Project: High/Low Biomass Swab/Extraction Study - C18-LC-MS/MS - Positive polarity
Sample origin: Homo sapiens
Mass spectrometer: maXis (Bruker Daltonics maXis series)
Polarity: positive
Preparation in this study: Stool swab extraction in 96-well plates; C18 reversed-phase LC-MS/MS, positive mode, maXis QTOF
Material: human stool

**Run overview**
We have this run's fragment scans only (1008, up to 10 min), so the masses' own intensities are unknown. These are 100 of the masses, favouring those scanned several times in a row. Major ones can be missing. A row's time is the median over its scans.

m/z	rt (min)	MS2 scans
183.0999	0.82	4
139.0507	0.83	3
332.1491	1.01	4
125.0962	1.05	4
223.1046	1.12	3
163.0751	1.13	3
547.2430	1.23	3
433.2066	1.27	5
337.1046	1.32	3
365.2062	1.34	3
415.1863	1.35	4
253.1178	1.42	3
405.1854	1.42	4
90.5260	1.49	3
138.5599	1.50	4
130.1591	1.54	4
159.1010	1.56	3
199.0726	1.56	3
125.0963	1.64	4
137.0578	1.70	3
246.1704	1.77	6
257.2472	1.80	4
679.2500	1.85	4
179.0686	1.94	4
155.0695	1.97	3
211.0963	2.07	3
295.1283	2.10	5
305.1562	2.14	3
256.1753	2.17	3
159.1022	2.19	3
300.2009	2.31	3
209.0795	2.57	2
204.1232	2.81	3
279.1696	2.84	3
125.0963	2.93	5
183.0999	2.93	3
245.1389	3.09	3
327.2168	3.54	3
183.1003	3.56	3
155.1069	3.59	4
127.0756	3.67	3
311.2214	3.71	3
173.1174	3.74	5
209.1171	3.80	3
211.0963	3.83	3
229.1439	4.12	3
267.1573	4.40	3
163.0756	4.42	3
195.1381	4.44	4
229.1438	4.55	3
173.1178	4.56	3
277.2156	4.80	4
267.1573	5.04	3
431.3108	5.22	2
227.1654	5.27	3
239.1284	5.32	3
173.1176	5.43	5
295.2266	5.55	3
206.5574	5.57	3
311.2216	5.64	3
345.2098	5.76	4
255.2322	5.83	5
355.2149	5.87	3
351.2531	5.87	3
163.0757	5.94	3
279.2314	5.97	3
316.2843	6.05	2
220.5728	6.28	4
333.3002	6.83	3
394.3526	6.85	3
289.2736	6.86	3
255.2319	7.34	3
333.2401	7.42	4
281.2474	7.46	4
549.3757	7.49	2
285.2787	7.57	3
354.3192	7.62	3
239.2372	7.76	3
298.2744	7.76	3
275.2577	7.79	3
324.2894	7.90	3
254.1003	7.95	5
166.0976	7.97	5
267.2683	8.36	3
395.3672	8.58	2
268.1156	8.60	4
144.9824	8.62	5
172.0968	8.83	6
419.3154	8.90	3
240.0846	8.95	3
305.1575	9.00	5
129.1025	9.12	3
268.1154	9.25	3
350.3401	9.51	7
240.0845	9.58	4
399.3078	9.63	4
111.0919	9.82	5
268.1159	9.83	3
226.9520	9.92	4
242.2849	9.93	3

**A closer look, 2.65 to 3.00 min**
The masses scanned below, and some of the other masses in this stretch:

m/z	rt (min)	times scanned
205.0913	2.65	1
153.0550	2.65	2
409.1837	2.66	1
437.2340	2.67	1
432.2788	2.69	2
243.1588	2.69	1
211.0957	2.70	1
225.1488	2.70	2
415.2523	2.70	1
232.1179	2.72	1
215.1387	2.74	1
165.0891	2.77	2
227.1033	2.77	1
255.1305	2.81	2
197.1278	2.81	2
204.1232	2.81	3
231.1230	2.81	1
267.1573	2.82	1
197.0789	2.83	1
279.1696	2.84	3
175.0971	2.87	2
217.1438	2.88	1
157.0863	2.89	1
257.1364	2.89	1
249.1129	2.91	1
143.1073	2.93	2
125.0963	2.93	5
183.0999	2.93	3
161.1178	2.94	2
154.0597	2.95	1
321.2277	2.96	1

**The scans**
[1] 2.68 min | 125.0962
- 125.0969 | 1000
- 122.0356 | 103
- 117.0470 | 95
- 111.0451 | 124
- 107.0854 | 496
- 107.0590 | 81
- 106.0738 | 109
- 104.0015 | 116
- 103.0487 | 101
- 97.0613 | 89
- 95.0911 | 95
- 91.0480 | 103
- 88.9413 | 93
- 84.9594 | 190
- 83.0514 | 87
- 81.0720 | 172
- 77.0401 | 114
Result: The ion is C8H13O+.

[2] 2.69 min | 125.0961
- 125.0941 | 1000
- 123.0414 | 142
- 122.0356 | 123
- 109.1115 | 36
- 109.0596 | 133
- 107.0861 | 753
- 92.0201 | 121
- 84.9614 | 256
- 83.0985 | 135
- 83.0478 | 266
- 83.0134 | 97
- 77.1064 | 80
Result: Losses from the precursor: H2O to 107.0861, C3H6 to 83.0478. By mass alone: 107.0861 C8H11+.

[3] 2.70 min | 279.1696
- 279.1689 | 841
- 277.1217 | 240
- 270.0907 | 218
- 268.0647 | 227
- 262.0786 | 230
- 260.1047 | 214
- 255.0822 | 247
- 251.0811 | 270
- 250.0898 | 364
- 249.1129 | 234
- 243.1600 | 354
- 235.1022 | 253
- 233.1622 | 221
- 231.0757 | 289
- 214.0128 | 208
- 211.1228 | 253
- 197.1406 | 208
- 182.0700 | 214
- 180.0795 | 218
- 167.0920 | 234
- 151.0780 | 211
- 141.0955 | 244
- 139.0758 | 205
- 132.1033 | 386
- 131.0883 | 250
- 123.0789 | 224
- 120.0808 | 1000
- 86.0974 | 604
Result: The ion is C15H23N2O3+. A better scan would help confirm this.

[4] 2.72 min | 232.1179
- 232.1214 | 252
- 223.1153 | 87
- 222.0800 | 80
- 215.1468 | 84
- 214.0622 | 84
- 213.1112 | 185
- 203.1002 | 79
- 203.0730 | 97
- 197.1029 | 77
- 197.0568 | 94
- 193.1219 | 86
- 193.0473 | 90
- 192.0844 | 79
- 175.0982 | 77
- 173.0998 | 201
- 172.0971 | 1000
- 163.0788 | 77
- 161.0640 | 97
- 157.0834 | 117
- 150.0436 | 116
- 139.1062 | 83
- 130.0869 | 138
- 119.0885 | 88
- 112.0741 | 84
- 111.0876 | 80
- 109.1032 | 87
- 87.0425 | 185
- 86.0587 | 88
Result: Assigned ions: 175.0982 C8H15O4+, 172.0971 C8H14NO3+, 130.0869 C6H12NO2+, 86.0587 C4H8NO+. Ion formula probably C10H18NO5+. Estimated probability 0.65.
Candidates for C10H17NO5 [M+H]+, with the chance of each:
  0.11 2-[acetyl(2-acetyloxyethyl)amino]ethyl acetate, CC(=O)OCCN(CCOC(C)=O)C(C)=O
  0.05 CC(=O)OC1CCC[N+]2([O-])CC(O)C(O)C12 (in silico)
  0.84 other

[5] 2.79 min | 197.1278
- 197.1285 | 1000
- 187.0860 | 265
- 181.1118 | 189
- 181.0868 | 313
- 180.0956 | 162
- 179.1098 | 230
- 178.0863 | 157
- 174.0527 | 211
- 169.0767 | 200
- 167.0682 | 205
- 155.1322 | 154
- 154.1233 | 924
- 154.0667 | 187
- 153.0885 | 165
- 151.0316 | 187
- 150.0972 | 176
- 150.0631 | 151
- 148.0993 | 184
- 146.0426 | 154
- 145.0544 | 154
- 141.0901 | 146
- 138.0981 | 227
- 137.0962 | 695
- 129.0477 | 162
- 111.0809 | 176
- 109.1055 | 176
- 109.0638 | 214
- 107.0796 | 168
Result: Ion formula probably C10H17N2O2+. A better scan would help confirm this. Much of the strong signal is not assigned to this ion.

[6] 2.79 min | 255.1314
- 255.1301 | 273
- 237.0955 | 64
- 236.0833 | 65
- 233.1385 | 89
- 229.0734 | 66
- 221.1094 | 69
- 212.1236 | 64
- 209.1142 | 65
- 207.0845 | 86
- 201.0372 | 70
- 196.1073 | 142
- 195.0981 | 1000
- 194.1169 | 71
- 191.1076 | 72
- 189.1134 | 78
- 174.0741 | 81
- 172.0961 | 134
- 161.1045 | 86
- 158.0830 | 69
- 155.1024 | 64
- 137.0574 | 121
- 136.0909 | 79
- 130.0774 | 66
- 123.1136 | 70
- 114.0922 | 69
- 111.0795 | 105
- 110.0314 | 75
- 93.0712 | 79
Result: Not annotated.

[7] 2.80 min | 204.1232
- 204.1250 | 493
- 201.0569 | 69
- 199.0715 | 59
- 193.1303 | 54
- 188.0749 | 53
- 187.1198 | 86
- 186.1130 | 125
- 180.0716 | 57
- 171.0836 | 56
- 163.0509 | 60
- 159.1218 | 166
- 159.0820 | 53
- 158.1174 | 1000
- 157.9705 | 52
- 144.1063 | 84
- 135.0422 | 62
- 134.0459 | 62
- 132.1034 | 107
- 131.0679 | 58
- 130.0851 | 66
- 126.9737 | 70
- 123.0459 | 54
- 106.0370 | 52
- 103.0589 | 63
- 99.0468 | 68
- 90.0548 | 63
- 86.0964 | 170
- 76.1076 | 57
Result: The ion is C9H18NO4+. Estimated probability 0.99. Class: Carboxylic acids and derivatives.

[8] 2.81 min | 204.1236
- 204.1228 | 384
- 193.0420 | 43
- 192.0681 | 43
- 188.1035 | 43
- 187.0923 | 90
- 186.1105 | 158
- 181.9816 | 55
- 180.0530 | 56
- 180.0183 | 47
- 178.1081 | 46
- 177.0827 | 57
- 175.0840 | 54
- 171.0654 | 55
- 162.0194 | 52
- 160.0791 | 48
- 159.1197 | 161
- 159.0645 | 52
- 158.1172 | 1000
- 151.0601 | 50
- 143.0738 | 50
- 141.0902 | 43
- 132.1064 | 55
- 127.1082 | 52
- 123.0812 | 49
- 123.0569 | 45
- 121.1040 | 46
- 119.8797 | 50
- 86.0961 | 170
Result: Peaks explained: 159.0645 C7H11O4+, 158.1172 C8H16NO2+, 123.0812 C8H11O+, 86.0961 C5H12N+. The ion is C9H18NO4+. Estimated probability 0.99. Class: Carboxylic acids and derivatives.

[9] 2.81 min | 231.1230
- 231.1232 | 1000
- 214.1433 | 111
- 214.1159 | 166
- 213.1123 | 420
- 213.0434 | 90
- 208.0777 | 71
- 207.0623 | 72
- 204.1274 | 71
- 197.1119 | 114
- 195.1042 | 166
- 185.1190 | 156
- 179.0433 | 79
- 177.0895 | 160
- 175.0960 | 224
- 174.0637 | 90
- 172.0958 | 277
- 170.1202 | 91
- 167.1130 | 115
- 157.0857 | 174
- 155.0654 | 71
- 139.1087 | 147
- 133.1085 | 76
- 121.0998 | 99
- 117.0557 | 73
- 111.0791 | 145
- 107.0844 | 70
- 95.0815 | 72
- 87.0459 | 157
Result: Ion formula probably C11H19O5+.

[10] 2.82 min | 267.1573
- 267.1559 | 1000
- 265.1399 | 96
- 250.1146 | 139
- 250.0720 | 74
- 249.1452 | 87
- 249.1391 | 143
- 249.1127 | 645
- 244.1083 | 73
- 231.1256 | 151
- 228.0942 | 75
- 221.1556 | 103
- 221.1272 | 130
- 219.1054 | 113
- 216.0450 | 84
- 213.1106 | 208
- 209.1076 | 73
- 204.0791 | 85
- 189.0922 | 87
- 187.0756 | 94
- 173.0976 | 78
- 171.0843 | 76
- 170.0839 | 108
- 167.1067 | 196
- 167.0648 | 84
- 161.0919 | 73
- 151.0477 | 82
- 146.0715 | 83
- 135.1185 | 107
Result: Ion formula probably C13H24NaO4+. This ion alone may not settle the call.

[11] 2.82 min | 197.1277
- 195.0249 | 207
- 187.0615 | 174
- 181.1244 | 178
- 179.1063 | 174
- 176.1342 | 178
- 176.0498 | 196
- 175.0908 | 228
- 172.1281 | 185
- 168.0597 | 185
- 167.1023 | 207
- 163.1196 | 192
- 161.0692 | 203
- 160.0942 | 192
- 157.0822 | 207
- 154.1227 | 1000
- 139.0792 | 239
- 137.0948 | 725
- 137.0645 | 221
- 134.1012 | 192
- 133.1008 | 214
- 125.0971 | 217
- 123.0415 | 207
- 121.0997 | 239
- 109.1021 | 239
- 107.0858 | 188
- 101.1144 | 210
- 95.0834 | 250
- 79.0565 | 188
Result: Ion formula probably C10H17N2O2+. A better scan would help confirm this.

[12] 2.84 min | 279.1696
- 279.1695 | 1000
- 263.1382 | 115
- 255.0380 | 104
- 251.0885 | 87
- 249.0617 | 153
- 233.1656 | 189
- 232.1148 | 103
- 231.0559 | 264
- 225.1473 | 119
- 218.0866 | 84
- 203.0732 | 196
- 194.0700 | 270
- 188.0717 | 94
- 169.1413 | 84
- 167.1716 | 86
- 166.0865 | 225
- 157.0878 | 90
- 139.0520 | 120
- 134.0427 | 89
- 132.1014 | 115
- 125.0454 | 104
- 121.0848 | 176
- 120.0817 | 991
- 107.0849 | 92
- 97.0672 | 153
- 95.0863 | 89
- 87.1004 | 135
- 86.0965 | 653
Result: Likely formula C15H22N2O3 ([M+H]+, ion C15H23N2O3+). Estimated probability 0.79. Class: Carboxylic acids and derivatives.
Candidates for C15H22N2O3 [M+H]+, with the chance of each:
  0.18 H-Leu-Phe-OH, CC(C)CC(N)C(=O)NC(Cc1ccccc1)C(=O)O
  0.09 H-Ile-Phe, CCC(C)C(N)C(=O)NC(Cc1ccccc1)C(=O)O
  0.73 other

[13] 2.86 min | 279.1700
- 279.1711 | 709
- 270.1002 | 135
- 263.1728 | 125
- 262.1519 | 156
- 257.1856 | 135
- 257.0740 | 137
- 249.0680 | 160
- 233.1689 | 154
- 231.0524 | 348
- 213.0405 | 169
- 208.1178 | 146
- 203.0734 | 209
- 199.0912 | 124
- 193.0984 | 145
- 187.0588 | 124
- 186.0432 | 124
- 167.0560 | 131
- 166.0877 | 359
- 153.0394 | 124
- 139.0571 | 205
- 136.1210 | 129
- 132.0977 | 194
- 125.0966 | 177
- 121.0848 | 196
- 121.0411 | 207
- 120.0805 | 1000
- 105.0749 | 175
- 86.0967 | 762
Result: Likely formula C15H22N2O3 ([M+H]+, ion C15H23N2O3+).

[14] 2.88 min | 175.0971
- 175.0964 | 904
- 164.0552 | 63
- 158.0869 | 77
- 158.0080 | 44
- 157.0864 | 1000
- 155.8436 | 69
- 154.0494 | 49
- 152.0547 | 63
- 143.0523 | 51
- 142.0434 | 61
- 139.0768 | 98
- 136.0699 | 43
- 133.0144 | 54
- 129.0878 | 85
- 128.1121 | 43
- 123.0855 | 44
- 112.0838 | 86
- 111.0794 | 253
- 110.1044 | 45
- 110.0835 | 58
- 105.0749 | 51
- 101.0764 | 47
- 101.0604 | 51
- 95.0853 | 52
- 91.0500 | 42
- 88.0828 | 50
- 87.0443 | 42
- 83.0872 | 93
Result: Likely Suberic acid, O=C(O)CCCCCCC(=O)O (C8H14O4, [M+H]+). Estimated probability 0.73. Class: Fatty Acyls. A better scan would help confirm this.
Candidates for C8H14O4 [M+H]+, with the chance of each:
  0.73 Suberic acid, O=C(O)CCCCCCC(=O)O
  0.27 other

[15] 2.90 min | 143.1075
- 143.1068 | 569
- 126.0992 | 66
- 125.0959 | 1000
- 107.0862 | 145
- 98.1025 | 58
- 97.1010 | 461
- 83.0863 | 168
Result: Fragment formulas: 125.0959 C8H13O+, 97.1010 C7H13+. The ion is C8H15O2+. Estimated probability 1.00. Class: Lactones.

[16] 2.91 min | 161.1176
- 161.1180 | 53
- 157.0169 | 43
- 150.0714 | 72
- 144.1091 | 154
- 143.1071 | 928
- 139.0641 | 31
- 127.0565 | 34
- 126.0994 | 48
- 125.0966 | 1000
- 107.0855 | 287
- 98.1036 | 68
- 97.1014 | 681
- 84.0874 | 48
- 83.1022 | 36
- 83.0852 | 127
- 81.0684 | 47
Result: Fragments: 143.1071 C8H15O2+, 125.0966 C8H13O+. Likely formula C8H16O3 ([M+H]+, ion C8H17O3+). Estimated probability 0.98.
Candidates for C8H16O3 [M+H]+, with the chance of each:
  0.26 3-Hydroxyoctanoic acid, CCCCCC(O)CC(=O)O
  0.18 8-Hydroxyoctanoic acid, O=C(O)CCCCCCCO
  0.10 7-Hydroxyoctanoic acid, CC(O)CCCCCC(=O)O
  0.46 other

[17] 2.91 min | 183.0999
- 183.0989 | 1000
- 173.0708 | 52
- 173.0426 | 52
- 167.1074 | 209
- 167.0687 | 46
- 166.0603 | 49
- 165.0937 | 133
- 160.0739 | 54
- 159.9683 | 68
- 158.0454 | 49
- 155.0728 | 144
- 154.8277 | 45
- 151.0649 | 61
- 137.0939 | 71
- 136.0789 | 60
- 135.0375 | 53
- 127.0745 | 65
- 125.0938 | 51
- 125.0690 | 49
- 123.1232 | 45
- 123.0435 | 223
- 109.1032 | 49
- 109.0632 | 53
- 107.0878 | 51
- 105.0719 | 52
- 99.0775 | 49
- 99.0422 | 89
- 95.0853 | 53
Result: Comes out with scan 16, and together they fit one molecule, C8H16O3, as [M+H]+ there and [M+Na]+ here. The ion is then C8H16NaO3+.

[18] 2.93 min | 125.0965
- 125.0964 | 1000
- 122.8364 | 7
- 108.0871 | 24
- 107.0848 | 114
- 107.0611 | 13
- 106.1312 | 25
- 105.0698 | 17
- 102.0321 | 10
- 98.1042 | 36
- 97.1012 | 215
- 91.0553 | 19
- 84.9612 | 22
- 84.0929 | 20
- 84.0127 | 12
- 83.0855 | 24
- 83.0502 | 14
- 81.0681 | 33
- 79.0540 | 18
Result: Comes out with scan 16, and together they fit one molecule, C8H16O3, as [M+H]+ there and [M+H-2H2O]+ here. So this ion is probably C8H13O+.
Candidates for C8H12O [M+H]+, with the chance of each:
  0.04 2,5,5-trimethylcyclopent-2-en-1-one, CC1=CCC(C)(C)C1=O
  0.04 2,3-Dimethyl-2-cyclohexen-1-one, CC1=C(C)C(=O)CCC1
  0.03 3,5-dimethylhexa-2,4-dienal, CC(C)=CC(C)=CC=O
  0.03 CC1=C(C=O)C(C)CC1 (in silico)
  0.86 other

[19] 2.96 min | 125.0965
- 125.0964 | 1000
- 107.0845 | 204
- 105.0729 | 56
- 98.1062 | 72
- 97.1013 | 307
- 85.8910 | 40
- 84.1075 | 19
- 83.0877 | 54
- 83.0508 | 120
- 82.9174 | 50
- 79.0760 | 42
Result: Comes out with scan 16, and together they fit one molecule, C8H16O3, as [M+H]+ there and [M+H-2H2O]+ here. The ion is then C8H13O+.
Candidates for C8H12O [M+H]+, with the chance of each:
  0.04 2,5,5-trimethylcyclopent-2-en-1-one, CC1=CCC(C)(C)C1=O
  0.03 2,3-Dimethyl-2-cyclohexen-1-one, CC1=C(C)C(=O)CCC1
  0.03 3,5-dimethylhexa-2,4-dienal, CC(C)=CC(C)=CC=O
  0.03 CC1=C(C=O)C(C)CC1 (in silico)
  0.87 other

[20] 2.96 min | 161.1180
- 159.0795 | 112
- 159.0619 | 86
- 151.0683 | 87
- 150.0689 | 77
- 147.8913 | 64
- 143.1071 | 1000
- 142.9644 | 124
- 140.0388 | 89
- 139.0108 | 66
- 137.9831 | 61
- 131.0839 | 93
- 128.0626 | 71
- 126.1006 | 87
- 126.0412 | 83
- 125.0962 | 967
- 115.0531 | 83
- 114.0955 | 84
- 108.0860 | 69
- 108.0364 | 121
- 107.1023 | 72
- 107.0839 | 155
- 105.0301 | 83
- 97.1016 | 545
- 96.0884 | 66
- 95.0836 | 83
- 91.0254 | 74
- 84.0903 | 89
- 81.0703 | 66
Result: Likely formula C8H16O3 ([M+H]+, ion C8H17O3+). A better scan would help confirm this. Estimated probability 0.92.
Candidates for C8H16O3 [M+H]+, with the chance of each:
  0.23 3-Hydroxyoctanoic acid, CCCCCC(O)CC(=O)O
  0.16 8-Hydroxyoctanoic acid, O=C(O)CCCCCCCO
  0.09 7-Hydroxyoctanoic acid, CC(O)CCCCCC(=O)O
  0.52 other

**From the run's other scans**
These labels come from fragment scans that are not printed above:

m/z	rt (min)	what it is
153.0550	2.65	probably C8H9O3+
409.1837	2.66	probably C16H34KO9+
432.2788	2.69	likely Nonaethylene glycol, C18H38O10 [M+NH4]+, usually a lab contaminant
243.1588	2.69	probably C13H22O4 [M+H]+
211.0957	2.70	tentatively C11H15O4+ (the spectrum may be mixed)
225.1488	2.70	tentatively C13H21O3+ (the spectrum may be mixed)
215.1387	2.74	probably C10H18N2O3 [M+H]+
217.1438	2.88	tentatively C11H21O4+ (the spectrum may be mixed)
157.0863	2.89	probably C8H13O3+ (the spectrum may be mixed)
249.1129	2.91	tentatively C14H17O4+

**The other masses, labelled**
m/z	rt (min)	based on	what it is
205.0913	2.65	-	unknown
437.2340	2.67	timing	probably [M+Na]+ of the molecule that gives 432.2788 (likely Nonaethylene glycol), usually a lab contaminant
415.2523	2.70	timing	probably [M+H]+ of the molecule that gives 432.2788 (likely Nonaethylene glycol), usually a lab contaminant
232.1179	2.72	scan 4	tentatively C10H18NO5+
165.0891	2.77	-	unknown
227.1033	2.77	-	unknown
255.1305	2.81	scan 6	unknown
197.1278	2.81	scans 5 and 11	tentatively C10H17N2O2+ (the spectrum may be mixed)
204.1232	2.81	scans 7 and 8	C9H18NO4+
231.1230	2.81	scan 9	tentatively C11H19O5+
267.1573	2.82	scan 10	tentatively C13H24NaO4+
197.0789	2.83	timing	probably [M+Na]+ of the molecule that gives 175.0971 (likely Suberic acid)
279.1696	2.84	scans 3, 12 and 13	probably C15H22N2O3 [M+H]+
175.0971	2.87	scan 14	likely Suberic acid, C8H14O4 [M+H]+
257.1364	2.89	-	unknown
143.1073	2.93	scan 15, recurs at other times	C8H15O2+ (perhaps background, or a peak's tail)
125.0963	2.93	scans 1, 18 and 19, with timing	probably [M+H-2H2O]+ of the molecule that gives 161.1178 (C8H16O3)
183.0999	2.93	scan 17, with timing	probably [M+Na]+ of the molecule that gives 161.1178 (C8H16O3)
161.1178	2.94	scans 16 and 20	probably C8H16O3 [M+H]+
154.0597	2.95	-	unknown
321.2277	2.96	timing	probably [2M+H]+ of the molecule that gives 161.1178 (C8H16O3)

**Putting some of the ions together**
- At 2.69 min, 3 masses probably come from one molecule, likely Nonaethylene glycol (C18H38O10), usually a lab contaminant: 432.2788 [M+NH4]+, 415.2523 [M+H]+ and 437.2340 [M+Na]+.
- At 2.87 min, 2 masses probably come from one molecule, likely Suberic acid (C8H14O4): 175.0971 [M+H]+ and 197.0789 [M+Na]+.
- At 2.94 min, 4 masses probably come from one molecule, C8H16O3: 161.1178 [M+H]+, 183.0999 [M+Na]+, 125.0963 [M+H-2H2O]+ and 321.2277 [2M+H]+.